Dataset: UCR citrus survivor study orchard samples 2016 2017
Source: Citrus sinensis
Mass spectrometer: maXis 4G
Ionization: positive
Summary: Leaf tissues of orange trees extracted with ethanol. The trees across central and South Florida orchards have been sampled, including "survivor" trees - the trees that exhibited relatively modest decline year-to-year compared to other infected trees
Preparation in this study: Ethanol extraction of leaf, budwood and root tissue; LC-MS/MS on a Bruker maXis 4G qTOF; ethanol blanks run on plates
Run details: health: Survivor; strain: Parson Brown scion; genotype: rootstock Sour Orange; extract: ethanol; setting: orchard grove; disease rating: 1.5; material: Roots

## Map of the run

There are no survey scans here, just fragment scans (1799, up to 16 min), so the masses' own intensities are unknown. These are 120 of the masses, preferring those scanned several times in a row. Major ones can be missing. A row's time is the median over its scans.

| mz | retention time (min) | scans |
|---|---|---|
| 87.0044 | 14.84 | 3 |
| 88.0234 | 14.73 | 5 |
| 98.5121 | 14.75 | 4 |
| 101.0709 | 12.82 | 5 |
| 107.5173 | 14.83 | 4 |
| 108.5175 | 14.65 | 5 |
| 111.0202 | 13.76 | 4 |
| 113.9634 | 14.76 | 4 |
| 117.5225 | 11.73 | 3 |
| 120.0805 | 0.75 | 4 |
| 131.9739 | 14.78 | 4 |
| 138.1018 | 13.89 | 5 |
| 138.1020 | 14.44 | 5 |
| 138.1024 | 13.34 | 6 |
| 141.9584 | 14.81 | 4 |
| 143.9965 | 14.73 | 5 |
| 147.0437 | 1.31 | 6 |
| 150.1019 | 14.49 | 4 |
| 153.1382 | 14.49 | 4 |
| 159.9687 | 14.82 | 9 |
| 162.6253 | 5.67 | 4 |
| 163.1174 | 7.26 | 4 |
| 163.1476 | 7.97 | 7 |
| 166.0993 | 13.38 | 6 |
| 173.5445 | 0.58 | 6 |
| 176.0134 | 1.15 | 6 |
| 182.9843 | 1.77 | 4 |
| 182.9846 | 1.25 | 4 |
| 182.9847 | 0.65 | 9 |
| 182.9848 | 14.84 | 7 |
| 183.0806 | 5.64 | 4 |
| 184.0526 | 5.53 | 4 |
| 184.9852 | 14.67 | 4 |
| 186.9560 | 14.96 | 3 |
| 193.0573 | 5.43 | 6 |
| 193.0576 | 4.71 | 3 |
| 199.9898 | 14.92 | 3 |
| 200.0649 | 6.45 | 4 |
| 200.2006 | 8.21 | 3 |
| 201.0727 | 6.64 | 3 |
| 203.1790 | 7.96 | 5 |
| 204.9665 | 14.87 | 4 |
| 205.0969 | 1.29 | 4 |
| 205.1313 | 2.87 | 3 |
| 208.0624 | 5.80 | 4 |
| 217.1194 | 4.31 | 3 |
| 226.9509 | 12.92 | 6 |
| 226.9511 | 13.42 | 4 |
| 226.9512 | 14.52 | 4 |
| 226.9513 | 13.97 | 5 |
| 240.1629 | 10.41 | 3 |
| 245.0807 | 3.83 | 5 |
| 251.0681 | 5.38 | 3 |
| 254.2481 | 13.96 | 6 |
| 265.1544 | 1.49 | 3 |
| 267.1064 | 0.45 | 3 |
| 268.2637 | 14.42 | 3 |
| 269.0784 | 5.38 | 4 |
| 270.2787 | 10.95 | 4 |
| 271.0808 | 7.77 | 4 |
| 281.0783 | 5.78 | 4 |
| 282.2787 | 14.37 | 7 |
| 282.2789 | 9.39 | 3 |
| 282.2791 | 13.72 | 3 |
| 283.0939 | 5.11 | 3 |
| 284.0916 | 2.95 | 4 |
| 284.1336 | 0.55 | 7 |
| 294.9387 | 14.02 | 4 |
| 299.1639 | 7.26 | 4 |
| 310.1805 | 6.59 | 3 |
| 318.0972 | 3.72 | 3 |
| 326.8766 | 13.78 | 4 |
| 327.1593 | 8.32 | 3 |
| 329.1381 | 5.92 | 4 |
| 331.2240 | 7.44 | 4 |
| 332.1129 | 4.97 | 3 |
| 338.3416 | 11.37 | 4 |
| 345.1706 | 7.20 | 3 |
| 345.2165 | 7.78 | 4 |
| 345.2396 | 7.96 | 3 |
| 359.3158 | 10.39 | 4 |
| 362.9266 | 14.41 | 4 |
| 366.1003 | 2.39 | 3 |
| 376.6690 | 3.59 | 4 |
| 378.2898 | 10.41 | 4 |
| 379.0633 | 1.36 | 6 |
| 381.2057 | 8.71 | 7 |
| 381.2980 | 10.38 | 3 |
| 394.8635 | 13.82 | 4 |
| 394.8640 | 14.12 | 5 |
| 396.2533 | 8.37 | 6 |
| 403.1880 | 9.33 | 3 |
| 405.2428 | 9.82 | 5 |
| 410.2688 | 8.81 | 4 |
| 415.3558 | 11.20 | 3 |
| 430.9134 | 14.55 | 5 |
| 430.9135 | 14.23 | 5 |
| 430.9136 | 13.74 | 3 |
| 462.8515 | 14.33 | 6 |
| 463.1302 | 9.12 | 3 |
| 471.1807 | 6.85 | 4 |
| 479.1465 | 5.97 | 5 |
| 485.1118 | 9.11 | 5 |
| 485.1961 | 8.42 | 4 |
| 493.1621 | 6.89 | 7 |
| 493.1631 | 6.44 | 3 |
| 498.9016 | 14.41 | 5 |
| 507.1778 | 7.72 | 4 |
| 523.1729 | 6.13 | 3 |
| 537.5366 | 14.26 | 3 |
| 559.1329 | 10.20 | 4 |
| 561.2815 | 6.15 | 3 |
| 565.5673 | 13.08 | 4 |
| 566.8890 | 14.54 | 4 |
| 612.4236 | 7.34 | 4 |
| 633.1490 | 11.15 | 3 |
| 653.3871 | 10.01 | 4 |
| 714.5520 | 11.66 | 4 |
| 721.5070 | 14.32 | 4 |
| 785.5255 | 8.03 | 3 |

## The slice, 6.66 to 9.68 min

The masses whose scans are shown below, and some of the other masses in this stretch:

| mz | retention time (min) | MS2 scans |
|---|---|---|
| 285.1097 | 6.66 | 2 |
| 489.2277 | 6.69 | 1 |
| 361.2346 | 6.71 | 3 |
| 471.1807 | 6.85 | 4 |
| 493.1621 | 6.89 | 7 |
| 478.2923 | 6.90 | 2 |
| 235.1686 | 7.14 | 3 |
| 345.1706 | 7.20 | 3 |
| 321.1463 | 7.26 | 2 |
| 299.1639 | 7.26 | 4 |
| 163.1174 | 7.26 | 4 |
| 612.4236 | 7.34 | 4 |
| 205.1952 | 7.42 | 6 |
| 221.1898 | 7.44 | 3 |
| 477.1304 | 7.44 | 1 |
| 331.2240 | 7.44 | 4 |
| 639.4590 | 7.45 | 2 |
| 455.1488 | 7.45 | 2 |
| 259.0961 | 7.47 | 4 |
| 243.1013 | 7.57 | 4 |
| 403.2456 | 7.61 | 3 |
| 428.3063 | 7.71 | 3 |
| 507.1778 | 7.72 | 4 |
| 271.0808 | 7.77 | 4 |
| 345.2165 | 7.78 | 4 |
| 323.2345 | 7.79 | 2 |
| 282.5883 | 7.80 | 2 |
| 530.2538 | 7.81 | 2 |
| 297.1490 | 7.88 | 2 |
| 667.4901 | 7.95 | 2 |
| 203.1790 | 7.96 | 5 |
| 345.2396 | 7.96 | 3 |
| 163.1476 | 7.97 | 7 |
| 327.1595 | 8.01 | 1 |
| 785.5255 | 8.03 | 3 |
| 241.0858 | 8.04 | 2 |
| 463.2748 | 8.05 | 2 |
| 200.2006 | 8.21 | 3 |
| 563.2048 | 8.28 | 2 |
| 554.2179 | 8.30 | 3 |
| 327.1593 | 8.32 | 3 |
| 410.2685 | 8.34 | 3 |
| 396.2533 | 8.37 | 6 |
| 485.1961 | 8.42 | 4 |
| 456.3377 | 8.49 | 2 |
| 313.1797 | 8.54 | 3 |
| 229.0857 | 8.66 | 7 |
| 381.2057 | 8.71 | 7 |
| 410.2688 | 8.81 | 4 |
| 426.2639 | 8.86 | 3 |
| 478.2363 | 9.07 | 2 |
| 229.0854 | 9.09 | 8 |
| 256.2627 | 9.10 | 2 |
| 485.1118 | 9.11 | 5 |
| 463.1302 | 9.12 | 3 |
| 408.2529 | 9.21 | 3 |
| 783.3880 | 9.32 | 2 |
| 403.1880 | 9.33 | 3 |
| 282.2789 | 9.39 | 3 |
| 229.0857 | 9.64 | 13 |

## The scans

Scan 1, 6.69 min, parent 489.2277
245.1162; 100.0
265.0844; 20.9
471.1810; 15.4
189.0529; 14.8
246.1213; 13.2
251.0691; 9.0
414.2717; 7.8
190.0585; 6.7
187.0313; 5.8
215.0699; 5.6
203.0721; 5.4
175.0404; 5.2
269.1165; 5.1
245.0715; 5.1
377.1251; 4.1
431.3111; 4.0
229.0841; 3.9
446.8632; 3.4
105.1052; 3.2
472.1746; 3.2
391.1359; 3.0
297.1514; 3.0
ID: Tentative composition C30H33O6+.
Fragment ions: 269.1165 = C17H17O3+; 265.0844 = C17H13O3+; 251.0691 = C16H11O3+; 245.1162 = C15H17O3+; 215.0699 = C13H11O3+; 189.0529 = C11H9O3+

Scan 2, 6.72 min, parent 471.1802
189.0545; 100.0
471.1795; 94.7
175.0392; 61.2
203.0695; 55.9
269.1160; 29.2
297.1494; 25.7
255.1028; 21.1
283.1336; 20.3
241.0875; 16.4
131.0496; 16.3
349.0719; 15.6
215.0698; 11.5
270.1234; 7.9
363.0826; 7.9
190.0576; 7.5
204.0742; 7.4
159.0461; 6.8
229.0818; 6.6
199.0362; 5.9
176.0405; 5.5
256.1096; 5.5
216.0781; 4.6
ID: Likely formula C29H26O6 ([M+H]+, ion C29H27O6+). Class: Coumarins and derivatives.
Fragment ions: 471.1795 = C29H27O6+ precursor; 349.0719 = C20H13O6+; 297.1494 = C19H21O3+; 283.1336 = C18H19O3+; 269.1160 = C17H17O3+; 255.1028 = C16H15O3+; 241.0875 = C15H13O3+; 215.0698 = C13H11O3+; 203.0695 = C12H11O3+; 189.0545 = C11H9O3+; 175.0392 = C10H7O3+; 131.0496 = C9H7O+

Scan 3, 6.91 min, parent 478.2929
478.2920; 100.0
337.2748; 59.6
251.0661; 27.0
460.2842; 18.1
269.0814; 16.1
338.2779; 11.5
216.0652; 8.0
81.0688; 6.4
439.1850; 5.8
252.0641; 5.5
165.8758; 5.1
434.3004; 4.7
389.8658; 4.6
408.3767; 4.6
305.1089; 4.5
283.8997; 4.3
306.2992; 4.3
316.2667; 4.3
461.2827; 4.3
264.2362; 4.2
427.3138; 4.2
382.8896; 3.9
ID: Lipid: LPE 18:2 (C23H44NO7P, [M+H]+).
Fragment ions: 478.2920 = C23H45NO7P+ precursor; 460.2842 = C23H43NO6P+ (loss of H2O); 434.3004 = C22H45NO5P+ (loss of CO2); 337.2748 = C21H37O3+; 251.0661 = C9H16O6P+; 216.0652 = C12H10NO3+; 81.0688 = C6H9+

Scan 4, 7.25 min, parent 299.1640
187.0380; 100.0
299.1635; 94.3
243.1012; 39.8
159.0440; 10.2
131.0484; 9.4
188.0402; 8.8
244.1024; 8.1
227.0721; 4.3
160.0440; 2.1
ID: Composition C19H23O3+; not identified further.
Fragment ions: 299.1635 = C19H23O3+ precursor; 243.1012 = C15H15O3+ (loss of C4H8); 187.0380 = C11H7O3+; 159.0440 = C10H7O2+; 131.0484 = C9H7O+

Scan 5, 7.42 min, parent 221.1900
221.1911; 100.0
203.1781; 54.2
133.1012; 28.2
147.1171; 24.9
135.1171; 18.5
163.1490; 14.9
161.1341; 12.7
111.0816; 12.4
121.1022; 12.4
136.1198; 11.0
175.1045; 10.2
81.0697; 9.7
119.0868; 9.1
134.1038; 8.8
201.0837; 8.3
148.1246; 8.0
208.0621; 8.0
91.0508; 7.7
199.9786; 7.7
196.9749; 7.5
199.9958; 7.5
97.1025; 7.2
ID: Composition C15H25O+; not identified further.
Fragment ions: 221.1911 = C15H25O+ precursor; 203.1781 = C15H23+ (loss of H2O); 163.1490 = C12H19+ (loss of C3H6O); 147.1171 = C11H15+ (loss of C4H10O); 135.1171 = C10H15+ (loss of C5H10O); 133.1012 = C10H13+ (loss of C5H12O); 121.1022 = C9H13+; 119.0868 = C9H11+; 111.0816 = C7H11O+; 97.1025 = C7H13+; 81.0697 = C6H9+
Structure candidates for C15H24O [M+H]+, most likely first: 0.07 b-Caryophyllene oxide, C=C1CCC2OC2(C)CCC2C1CC2(C)C; 0.03 Cabreuva oxide B, C=CC1(C)CC2C=C(C)CCC2C(C)(C)O1; 0.90 none of these

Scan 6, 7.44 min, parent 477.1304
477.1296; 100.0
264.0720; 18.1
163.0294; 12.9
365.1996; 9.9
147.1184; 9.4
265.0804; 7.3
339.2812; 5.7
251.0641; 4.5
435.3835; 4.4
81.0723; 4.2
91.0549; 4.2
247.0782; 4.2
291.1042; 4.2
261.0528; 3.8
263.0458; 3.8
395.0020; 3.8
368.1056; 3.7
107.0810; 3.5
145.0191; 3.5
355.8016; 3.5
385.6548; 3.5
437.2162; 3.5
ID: Tentative composition C28H22NaO6+. This ion alone may not settle the call.

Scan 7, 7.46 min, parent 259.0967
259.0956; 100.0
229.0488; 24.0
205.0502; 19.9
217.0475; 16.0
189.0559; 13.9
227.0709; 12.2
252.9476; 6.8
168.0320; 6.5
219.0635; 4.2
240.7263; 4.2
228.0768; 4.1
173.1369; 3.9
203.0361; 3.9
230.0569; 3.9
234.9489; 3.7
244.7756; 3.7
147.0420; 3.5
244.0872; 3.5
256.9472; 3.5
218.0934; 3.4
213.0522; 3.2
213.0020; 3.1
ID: Composition C15H15O4+; not identified further.
Fragment ions: 259.0956 = C15H15O4+ precursor; 229.0488 = C13H9O4+ (loss of C2H6); 227.0709 = C14H11O3+ (loss of CH4O); 219.0635 = C12H11O4+ (loss of C3H4); 217.0475 = C12H9O4+ (loss of C3H6); 205.0502 = C11H9O4+ (loss of C4H6); 189.0559 = C11H9O3+ (loss of C4H6O)

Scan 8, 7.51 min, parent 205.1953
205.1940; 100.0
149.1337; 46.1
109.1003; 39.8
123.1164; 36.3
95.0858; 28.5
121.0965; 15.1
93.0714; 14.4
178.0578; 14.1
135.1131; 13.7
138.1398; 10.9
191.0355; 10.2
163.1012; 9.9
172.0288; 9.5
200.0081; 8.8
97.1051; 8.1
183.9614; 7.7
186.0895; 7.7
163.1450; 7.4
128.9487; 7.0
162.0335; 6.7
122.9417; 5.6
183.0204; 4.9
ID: Composition C15H25+; not identified further.
Fragment ions: 205.1940 = C15H25+ precursor; 149.1337 = C11H17+ (loss of C4H8); 123.1164 = C9H15+ (loss of C6H10); 109.1003 = C8H13+ (loss of C7H12); 95.0858 = C7H11+

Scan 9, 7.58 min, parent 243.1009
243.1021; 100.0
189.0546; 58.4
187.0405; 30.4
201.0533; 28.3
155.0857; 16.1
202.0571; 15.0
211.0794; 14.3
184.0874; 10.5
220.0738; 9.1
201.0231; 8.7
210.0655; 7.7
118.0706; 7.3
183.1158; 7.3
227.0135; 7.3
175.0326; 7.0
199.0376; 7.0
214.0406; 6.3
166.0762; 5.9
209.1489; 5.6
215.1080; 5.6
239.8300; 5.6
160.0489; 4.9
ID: Composition C15H15O3+; not identified further.
Fragment ions: 243.1021 = C15H15O3+ precursor; 215.1080 = C14H15O2+ (loss of CO); 201.0533 = C12H9O3+ (loss of C3H6); 199.0376 = C12H7O3+ (loss of C3H8); 189.0546 = C11H9O3+ (loss of C4H6); 155.0857 = C12H11+ (loss of C3H4O3)
Structure candidates for C15H16O4 [M+H-H2O]+, most likely first: 0.29 Auraptenol, C=C(C)C(O)Cc1c(OC)ccc2ccc(=O)oc12; 0.71 none of these

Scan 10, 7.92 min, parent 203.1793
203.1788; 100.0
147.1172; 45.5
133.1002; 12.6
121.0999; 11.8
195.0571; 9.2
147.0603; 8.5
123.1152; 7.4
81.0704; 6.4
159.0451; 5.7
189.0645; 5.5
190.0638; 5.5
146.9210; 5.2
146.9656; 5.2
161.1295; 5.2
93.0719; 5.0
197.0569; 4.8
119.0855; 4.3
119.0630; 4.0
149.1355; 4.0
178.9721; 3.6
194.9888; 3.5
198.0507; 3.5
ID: Composition C15H23+; not identified further.
Fragment ions: 203.1788 = C15H23+ precursor; 147.1172 = C11H15+ (loss of C4H8); 133.1002 = C10H13+ (loss of C5H10); 121.0999 = C9H13+ (loss of C6H10); 119.0855 = C9H11+ (loss of C6H12); 81.0704 = C6H9+

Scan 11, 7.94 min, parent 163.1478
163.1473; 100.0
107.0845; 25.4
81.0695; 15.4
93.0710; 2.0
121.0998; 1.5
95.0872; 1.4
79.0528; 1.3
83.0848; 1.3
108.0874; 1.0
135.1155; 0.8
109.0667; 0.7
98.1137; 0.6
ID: Composition C12H19+; not identified further.
Fragment ions: 163.1473 = C12H19+ precursor; 121.0998 = C9H13+ (loss of C3H6); 107.0845 = C8H11+ (loss of C4H8); 93.0710 = C7H9+ (loss of C5H10); 83.0848 = C6H11+ (loss of C6H8); 81.0695 = C6H9+ (loss of C6H10); 79.0528 = C6H7+ (loss of C6H12)

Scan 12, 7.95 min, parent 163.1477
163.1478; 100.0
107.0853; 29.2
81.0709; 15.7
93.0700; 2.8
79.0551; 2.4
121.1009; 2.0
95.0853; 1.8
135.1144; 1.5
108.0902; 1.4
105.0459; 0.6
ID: Composition C12H19+; not identified further.
Fragment ions: 163.1478 = C12H19+ precursor; 121.1009 = C9H13+ (loss of C3H6); 107.0853 = C8H11+ (loss of C4H8); 95.0853 = C7H11+ (loss of C5H8); 93.0700 = C7H9+ (loss of C5H10); 81.0709 = C6H9+ (loss of C6H10); 79.0551 = C6H7+ (loss of C6H12)

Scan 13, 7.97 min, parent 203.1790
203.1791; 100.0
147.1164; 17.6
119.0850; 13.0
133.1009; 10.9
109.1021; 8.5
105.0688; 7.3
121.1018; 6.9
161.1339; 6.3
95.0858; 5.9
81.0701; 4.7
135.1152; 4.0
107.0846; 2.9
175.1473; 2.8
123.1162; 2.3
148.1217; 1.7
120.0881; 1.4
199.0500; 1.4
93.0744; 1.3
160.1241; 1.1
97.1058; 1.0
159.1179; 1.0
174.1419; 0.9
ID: Composition C15H23+; not identified further.
Fragment ions: 203.1791 = C15H23+ precursor; 175.1473 = C13H19+ (loss of C2H4); 159.1179 = C12H15+ (loss of C3H8); 147.1164 = C11H15+ (loss of C4H8); 133.1009 = C10H13+ (loss of C5H10); 123.1162 = C9H15+ (loss of C6H8); 121.1018 = C9H13+ (loss of C6H10); 119.0850 = C9H11+ (loss of C6H12); 109.1021 = C8H13+ (loss of C7H10); 107.0846 = C8H11+ (loss of C7H12); 105.0688 = C8H9+ (loss of C7H14); 95.0858 = C7H11+; 81.0701 = C6H9+

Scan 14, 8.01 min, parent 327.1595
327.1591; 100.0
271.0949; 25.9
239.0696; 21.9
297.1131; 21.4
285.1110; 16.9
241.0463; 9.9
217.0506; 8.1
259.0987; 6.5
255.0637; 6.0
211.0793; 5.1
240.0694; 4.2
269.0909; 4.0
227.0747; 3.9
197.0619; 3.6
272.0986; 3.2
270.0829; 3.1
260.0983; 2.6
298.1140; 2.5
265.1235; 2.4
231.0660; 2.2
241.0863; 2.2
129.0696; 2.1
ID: Likely formula C20H22O4 ([M+H]+, ion C20H23O4+).
Fragment ions: 327.1591 = C20H23O4+ precursor; 297.1131 = C18H17O4+ (loss of C2H6); 285.1110 = C17H17O4+ (loss of C3H6); 271.0949 = C16H15O4+ (loss of C4H8); 265.1235 = C18H17O2+ (loss of C2H6O2); 255.0637 = C15H11O4+ (loss of C5H12); 241.0863 = C15H13O3+ (loss of C5H10O); 239.0696 = C15H11O3+ (loss of C5H12O); 231.0660 = C13H11O4+ (loss of C7H12); 217.0506 = C12H9O4+; 129.0696 = C10H9+
Structure candidates for C20H22O4 [M+H]+, most likely first: 0.22 Dentatin, C=CC(C)(C)c1c2c(c(OC)c3ccc(=O)oc13)C=CC(C)(C)O2; 0.17 C=CC(C)(C)c1c(OC)c2c(c3ccc(=O)oc13)OC(C)(C)C=C2; 0.61 none of these

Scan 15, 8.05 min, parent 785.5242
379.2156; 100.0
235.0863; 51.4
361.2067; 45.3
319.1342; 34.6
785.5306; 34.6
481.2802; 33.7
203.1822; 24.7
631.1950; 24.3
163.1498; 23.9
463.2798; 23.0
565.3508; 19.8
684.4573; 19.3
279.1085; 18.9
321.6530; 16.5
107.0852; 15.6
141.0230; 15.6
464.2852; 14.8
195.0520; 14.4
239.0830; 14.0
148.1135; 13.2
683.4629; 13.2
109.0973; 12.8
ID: By mass alone: 107.0852 C8H11+.

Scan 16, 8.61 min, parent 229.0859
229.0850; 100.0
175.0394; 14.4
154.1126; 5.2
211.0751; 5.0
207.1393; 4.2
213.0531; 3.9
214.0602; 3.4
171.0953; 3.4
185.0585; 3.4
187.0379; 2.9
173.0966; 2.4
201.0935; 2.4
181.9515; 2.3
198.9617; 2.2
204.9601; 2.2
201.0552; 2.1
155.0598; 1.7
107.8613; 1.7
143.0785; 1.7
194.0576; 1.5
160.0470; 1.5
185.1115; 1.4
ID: Composition C14H13O3+; not identified further. Class: Coumarins and derivatives.
Fragment ions: 229.0850 = C14H13O3+ precursor; 213.0531 = C13H9O3+ (loss of CH4); 211.0751 = C14H11O2+ (loss of H2O); 201.0552 = C12H9O3+ (loss of C2H4); 187.0379 = C11H7O3+ (loss of C3H6); 185.0585 = C12H9O2+ (loss of C2H4O); 175.0394 = C10H7O3+ (loss of C4H6); 173.0966 = C12H13O+ (loss of C2O2)
Structure candidates, most likely first: 0.24 Seselin, CC1(C)C=Cc2c(ccc3ccc(=O)oc23)O1 as [M+H]+; 0.06 Marmesin, CC(C)(O)C1Cc2cc3ccc(=O)oc3cc2O1 as [M+H-H2O]+; 0.04 2,2-dimethylpyrano[2,3-b]chromen-5-one, CC1(C)C=Cc2c(oc3ccccc3c2=O)O1 as [M+H]+; 0.66 none of these

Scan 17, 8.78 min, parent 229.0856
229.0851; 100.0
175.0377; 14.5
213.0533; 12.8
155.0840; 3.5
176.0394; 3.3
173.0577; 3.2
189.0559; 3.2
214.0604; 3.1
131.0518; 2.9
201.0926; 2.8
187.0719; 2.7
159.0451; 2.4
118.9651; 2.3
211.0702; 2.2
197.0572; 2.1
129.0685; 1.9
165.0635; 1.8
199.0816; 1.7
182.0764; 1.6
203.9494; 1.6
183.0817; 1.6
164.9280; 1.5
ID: Composition C14H13O3+; not identified further. Class: Coumarins and derivatives.
Fragment ions: 229.0851 = C14H13O3+ precursor; 213.0533 = C13H9O3+ (loss of CH4); 201.0926 = C13H13O2+ (loss of CO); 189.0559 = C11H9O3+ (loss of C3H4); 183.0817 = C13H11O+ (loss of CH2O2); 175.0377 = C10H7O3+ (loss of C4H6); 159.0451 = C10H7O2+ (loss of C4H6O); 155.0840 = C12H11+ (loss of C2H2O3); 129.0685 = C10H9+
Structure candidates for C14H12O3 [M+H]+, most likely first: 0.14 angenomalin, C=C(C)C1Cc2c(ccc3ccc(=O)oc23)O1; 0.07 2-prop-1-en-2-yl-2,3-dihydrofuro[2,3-g]chromen-6-one, C=C(C)C1Cc2cc3oc(=O)ccc3cc2O1; 0.05 2-prop-1-en-2-yl-2,3-dihydrofuro[3,2-c]chromen-4-one, C=C(C)C1Cc2c(c3ccccc3oc2=O)O1; 0.74 none of these

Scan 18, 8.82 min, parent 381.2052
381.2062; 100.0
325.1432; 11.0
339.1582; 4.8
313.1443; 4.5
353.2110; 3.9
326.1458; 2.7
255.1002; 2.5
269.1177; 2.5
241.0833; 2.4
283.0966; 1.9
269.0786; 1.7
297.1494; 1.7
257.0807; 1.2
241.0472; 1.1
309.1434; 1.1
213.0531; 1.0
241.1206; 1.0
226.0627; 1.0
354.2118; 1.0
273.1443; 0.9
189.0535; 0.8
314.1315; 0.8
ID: C24H28O4, [M+H]+: Clausarin or an isomer (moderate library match). CC(C)(C=C)c1cc2c(O)c3c(c(C(C)(C)C=C)c2oc1=O)OC(C)(C)C=C3.
Fragment ions: 381.2062 = C24H29O4+ precursor; 353.2110 = C23H29O3+ (loss of CO); 339.1582 = C21H23O4+ (loss of C3H6); 325.1432 = C20H21O4+ (loss of C4H8); 313.1443 = C19H21O4+ (loss of C5H8); 297.1494 = C19H21O3+ (loss of C5H8O); 283.0966 = C17H15O4+ (loss of C7H14); 269.1177 = C17H17O3+; 269.0786 = C16H13O4+; 257.0807 = C15H13O4+; 255.1002 = C16H15O3+; 241.0472 = C14H9O4+; 213.0531 = C13H9O3+

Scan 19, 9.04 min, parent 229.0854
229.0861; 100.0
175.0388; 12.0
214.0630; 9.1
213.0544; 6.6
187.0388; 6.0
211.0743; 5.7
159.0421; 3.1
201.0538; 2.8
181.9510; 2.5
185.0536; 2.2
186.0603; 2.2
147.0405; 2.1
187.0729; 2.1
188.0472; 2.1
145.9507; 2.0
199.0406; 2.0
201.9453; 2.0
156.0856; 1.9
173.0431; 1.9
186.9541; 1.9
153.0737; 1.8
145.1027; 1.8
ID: Composition C14H13O3+; not identified further.
Fragment ions: 229.0861 = C14H13O3+ precursor; 213.0544 = C13H9O3+ (loss of CH4); 211.0743 = C14H11O2+ (loss of H2O); 201.0538 = C12H9O3+ (loss of C2H4); 187.0388 = C11H7O3+ (loss of C3H6); 175.0388 = C10H7O3+ (loss of C4H6)
Structure candidates for C14H12O3 [M+H]+, most likely first: 0.24 Seselin, CC1(C)C=Cc2c(ccc3ccc(=O)oc23)O1; 0.12 2,2-dimethylpyrano[2,3-b]chromen-5-one, CC1(C)C=Cc2c(oc3ccccc3c2=O)O1; 0.09 2,2-dimethylpyrano[3,2-c]chromen-5-one, CC1(C)C=Cc2c(c3ccccc3oc2=O)O1; 0.55 none of these

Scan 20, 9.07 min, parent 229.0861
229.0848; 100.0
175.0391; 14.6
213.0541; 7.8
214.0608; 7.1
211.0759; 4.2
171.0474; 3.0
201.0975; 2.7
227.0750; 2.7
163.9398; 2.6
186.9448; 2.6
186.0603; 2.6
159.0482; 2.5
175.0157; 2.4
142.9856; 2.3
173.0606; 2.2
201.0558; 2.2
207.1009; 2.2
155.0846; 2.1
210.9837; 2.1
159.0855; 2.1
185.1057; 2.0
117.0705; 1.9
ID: Composition C14H13O3+; not identified further.
Fragment ions: 229.0848 = C14H13O3+ precursor; 213.0541 = C13H9O3+ (loss of CH4); 211.0759 = C14H11O2+ (loss of H2O); 201.0558 = C12H9O3+ (loss of C2H4); 175.0391 = C10H7O3+ (loss of C4H6); 173.0606 = C11H9O2+ (loss of C3H4O); 155.0846 = C12H11+ (loss of C2H2O3); 117.0705 = C9H9+
Structure candidates, most likely first: 0.29 Marmesin, CC(C)(O)C1Cc2cc3ccc(=O)oc3cc2O1 as [M+H-H2O]+; 0.26 Seselin, CC1(C)C=Cc2c(ccc3ccc(=O)oc23)O1 as [M+H]+; 0.45 none of these

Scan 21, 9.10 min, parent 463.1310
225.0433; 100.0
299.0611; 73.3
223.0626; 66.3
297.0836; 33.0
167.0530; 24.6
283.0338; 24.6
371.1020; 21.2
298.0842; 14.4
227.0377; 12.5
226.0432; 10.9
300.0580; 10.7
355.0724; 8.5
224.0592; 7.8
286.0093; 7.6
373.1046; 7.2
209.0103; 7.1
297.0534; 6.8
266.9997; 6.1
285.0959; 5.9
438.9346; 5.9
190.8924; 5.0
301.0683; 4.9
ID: Reads as siloxane background ion.

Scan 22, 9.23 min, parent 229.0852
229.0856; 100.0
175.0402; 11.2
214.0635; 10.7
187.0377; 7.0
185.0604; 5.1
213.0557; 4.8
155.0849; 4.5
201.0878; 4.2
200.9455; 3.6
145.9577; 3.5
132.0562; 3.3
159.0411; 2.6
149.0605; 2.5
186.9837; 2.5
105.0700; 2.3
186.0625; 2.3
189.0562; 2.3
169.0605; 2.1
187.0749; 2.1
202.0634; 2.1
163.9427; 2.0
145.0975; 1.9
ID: Composition C14H13O3+; not identified further.
Fragment ions: 229.0856 = C14H13O3+ precursor; 213.0557 = C13H9O3+ (loss of CH4); 187.0749 = C12H11O2+ (loss of C2H2O); 187.0377 = C11H7O3+ (loss of C3H6); 185.0604 = C12H9O2+ (loss of C2H4O); 175.0402 = C10H7O3+ (loss of C4H6); 155.0849 = C12H11+ (loss of C2H2O3); 149.0605 = C9H9O2+ (loss of C5H4O); 105.0700 = C8H9+
Structure candidates for C14H12O3 [M+H]+, most likely first: 0.14 angenomalin, C=C(C)C1Cc2c(ccc3ccc(=O)oc23)O1; 0.08 2-prop-1-en-2-yl-2,3-dihydrofuro[2,3-g]chromen-6-one, C=C(C)C1Cc2cc3oc(=O)ccc3cc2O1; 0.06 Seselin, CC1(C)C=Cc2c(ccc3ccc(=O)oc23)O1; 0.72 none of these

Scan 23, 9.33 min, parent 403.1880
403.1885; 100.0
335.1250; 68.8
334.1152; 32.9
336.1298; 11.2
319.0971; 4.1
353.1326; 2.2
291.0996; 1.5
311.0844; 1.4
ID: Likely formula C24H28O4 ([M+Na]+, ion C24H28NaO4+).
Fragment ions: 403.1885 = C24H28NaO4+ precursor; 335.1250 = C19H20NaO4+ (loss of C5H8)
Structure candidates for C24H28O4 [M+Na]+, most likely first: 0.26 Ponfolin, C=CC(C)(C)Oc1c2c(c(C(C)(C)C=C)c3oc(=O)ccc13)OC(C)(C)C=C2; 0.04 Clausarin, C=CC(C)(C)c1cc2c(O)c3c(c(C(C)(C)C=C)c2oc1=O)OC(C)(C)C=C3; 0.70 none of these

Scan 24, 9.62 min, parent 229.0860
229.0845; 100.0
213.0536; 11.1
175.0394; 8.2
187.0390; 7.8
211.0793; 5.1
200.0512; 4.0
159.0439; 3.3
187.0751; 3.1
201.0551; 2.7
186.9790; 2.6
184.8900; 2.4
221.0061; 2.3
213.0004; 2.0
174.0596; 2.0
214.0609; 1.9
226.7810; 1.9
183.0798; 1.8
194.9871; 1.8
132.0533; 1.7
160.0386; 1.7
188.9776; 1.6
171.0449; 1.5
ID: Composition C14H13O3+; not identified further.
Fragment ions: 229.0845 = C14H13O3+ precursor; 213.0536 = C13H9O3+ (loss of CH4); 201.0551 = C12H9O3+ (loss of C2H4); 187.0751 = C12H11O2+ (loss of C2H2O); 187.0390 = C11H7O3+ (loss of C3H6); 183.0798 = C13H11O+ (loss of CH2O2); 175.0394 = C10H7O3+ (loss of C4H6); 171.0449 = C11H7O2+ (loss of C3H6O); 159.0439 = C10H7O2+ (loss of C4H6O)
Structure candidates for C14H12O3 [M+H]+, most likely first: 0.24 Seselin, CC1(C)C=Cc2c(ccc3ccc(=O)oc23)O1; 0.07 2,2-dimethylpyrano[3,2-c]chromen-5-one, CC1(C)C=Cc2c(c3ccccc3oc2=O)O1; 0.05 2,2-dimethylpyrano[3,2-h]chromen-9-one, CC1(C)C=Cc2ccc3ccc(=O)oc3c2O1; 0.64 none of these

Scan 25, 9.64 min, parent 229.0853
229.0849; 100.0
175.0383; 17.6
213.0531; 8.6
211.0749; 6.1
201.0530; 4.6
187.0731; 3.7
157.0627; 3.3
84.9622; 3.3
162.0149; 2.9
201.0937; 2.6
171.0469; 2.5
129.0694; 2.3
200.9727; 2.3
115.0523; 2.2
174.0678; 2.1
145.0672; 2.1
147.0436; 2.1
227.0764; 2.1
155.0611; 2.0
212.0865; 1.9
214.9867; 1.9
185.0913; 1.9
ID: Composition C14H13O3+; not identified further. Class: Coumarins and derivatives.
Fragment ions: 229.0849 = C14H13O3+ precursor; 213.0531 = C13H9O3+ (loss of CH4); 211.0749 = C14H11O2+ (loss of H2O); 201.0530 = C12H9O3+ (loss of C2H4); 175.0383 = C10H7O3+ (loss of C4H6); 147.0436 = C9H7O2+ (loss of C5H6O); 129.0694 = C10H9+
Structure candidates for C14H14O4 [M+H-H2O]+, most likely first: 0.11 Marmesin, CC(C)(O)C1Cc2cc3ccc(=O)oc3cc2O1; 0.89 none of these

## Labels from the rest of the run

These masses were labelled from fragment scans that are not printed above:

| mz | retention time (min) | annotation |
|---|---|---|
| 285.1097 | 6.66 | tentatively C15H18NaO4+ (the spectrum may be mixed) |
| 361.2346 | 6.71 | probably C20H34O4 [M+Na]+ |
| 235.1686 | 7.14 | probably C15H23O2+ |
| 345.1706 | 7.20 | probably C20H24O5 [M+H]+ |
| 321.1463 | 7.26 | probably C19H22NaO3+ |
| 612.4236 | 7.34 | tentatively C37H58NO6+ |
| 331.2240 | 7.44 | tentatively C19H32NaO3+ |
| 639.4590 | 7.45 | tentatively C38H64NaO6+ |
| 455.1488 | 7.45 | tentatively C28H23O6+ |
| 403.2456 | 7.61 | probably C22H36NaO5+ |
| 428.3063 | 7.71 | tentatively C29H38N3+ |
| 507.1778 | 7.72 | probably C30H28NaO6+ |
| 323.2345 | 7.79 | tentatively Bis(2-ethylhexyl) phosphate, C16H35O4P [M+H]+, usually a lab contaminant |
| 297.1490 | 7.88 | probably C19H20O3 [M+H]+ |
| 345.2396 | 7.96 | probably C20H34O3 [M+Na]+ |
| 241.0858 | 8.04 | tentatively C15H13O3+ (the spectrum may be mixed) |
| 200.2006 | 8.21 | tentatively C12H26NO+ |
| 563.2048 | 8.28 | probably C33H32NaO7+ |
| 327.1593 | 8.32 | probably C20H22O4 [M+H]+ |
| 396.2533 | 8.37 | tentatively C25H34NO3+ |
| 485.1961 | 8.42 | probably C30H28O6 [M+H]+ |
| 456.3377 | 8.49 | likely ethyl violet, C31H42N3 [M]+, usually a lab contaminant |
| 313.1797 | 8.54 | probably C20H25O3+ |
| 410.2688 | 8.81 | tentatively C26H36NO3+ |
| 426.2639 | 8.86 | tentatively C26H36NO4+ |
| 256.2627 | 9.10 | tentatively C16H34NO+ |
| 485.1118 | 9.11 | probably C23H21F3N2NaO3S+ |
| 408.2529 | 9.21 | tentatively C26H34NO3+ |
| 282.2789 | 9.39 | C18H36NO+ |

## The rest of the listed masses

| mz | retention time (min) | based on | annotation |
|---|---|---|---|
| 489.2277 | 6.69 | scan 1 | tentatively C30H33O6+ |
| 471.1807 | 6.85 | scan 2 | probably C29H26O6 [M+H]+ |
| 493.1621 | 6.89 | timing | probably [M+Na]+ of the molecule that gives 471.1807 (C29H26O6) |
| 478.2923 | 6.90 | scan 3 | LPE 18:2, C23H44NO7P [M+H]+ |
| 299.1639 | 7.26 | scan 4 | C19H23O3+ |
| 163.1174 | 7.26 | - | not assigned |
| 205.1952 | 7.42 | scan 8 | C15H25+ |
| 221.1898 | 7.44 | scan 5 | C15H25O+ |
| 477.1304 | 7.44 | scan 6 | tentatively C28H22NaO6+ |
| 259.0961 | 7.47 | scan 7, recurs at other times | C15H15O4+ (perhaps background, or a peak's tail) |
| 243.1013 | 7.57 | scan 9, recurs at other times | C15H15O3+ (perhaps background, or a peak's tail) |
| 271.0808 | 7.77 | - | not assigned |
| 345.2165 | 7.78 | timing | probably [M+Na]+ of the molecule that gives 323.2345 (tentatively Bis(2-ethylhexyl) phosphate), usually a lab contaminant |
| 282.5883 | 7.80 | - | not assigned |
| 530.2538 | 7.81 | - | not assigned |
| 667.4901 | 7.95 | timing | probably [2M+Na]+ of the molecule that gives 345.2396 (C20H34O3) |
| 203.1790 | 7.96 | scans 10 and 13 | C15H23+ |
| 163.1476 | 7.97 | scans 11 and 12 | C12H19+ |
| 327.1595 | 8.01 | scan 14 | probably C20H22O4 [M+H]+ |
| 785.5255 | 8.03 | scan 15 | not assigned |
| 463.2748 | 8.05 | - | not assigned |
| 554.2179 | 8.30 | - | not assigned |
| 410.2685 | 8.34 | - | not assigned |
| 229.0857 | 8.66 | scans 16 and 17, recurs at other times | C14H13O3+ (perhaps background, or a peak's tail) |
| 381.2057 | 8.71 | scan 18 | tentatively Clausarin or an isomer, C24H28O4 [M+H]+ |
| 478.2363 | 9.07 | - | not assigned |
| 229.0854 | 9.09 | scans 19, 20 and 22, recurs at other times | C14H13O3+ (perhaps background, or a peak's tail) |
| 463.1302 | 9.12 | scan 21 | probably a siloxane background ion |
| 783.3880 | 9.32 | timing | probably [2M+Na]+ of the molecule that gives 403.1880 (C24H28O4) |
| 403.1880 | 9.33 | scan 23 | probably C24H28O4 [M+Na]+ |
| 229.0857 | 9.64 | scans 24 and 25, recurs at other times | C14H13O3+ (perhaps background, or a peak's tail) |

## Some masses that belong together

- At 6.85 min, 2 masses probably come from one molecule, C29H26O6: 471.1807 [M+H]+ and 493.1621 [M+Na]+.
- At 7.79 min, 2 masses probably come from one molecule, tentatively Bis(2-ethylhexyl) phosphate (C16H35O4P), usually a lab contaminant: 323.2345 [M+H]+ and 345.2165 [M+Na]+.
- At 7.96 min, 2 masses probably come from one molecule, C20H34O3: 345.2396 [M+Na]+ and 667.4901 [2M+Na]+.
- At 9.33 min, 2 masses probably come from one molecule, C24H28O4: 403.1880 [M+Na]+ and 783.3880 [2M+Na]+.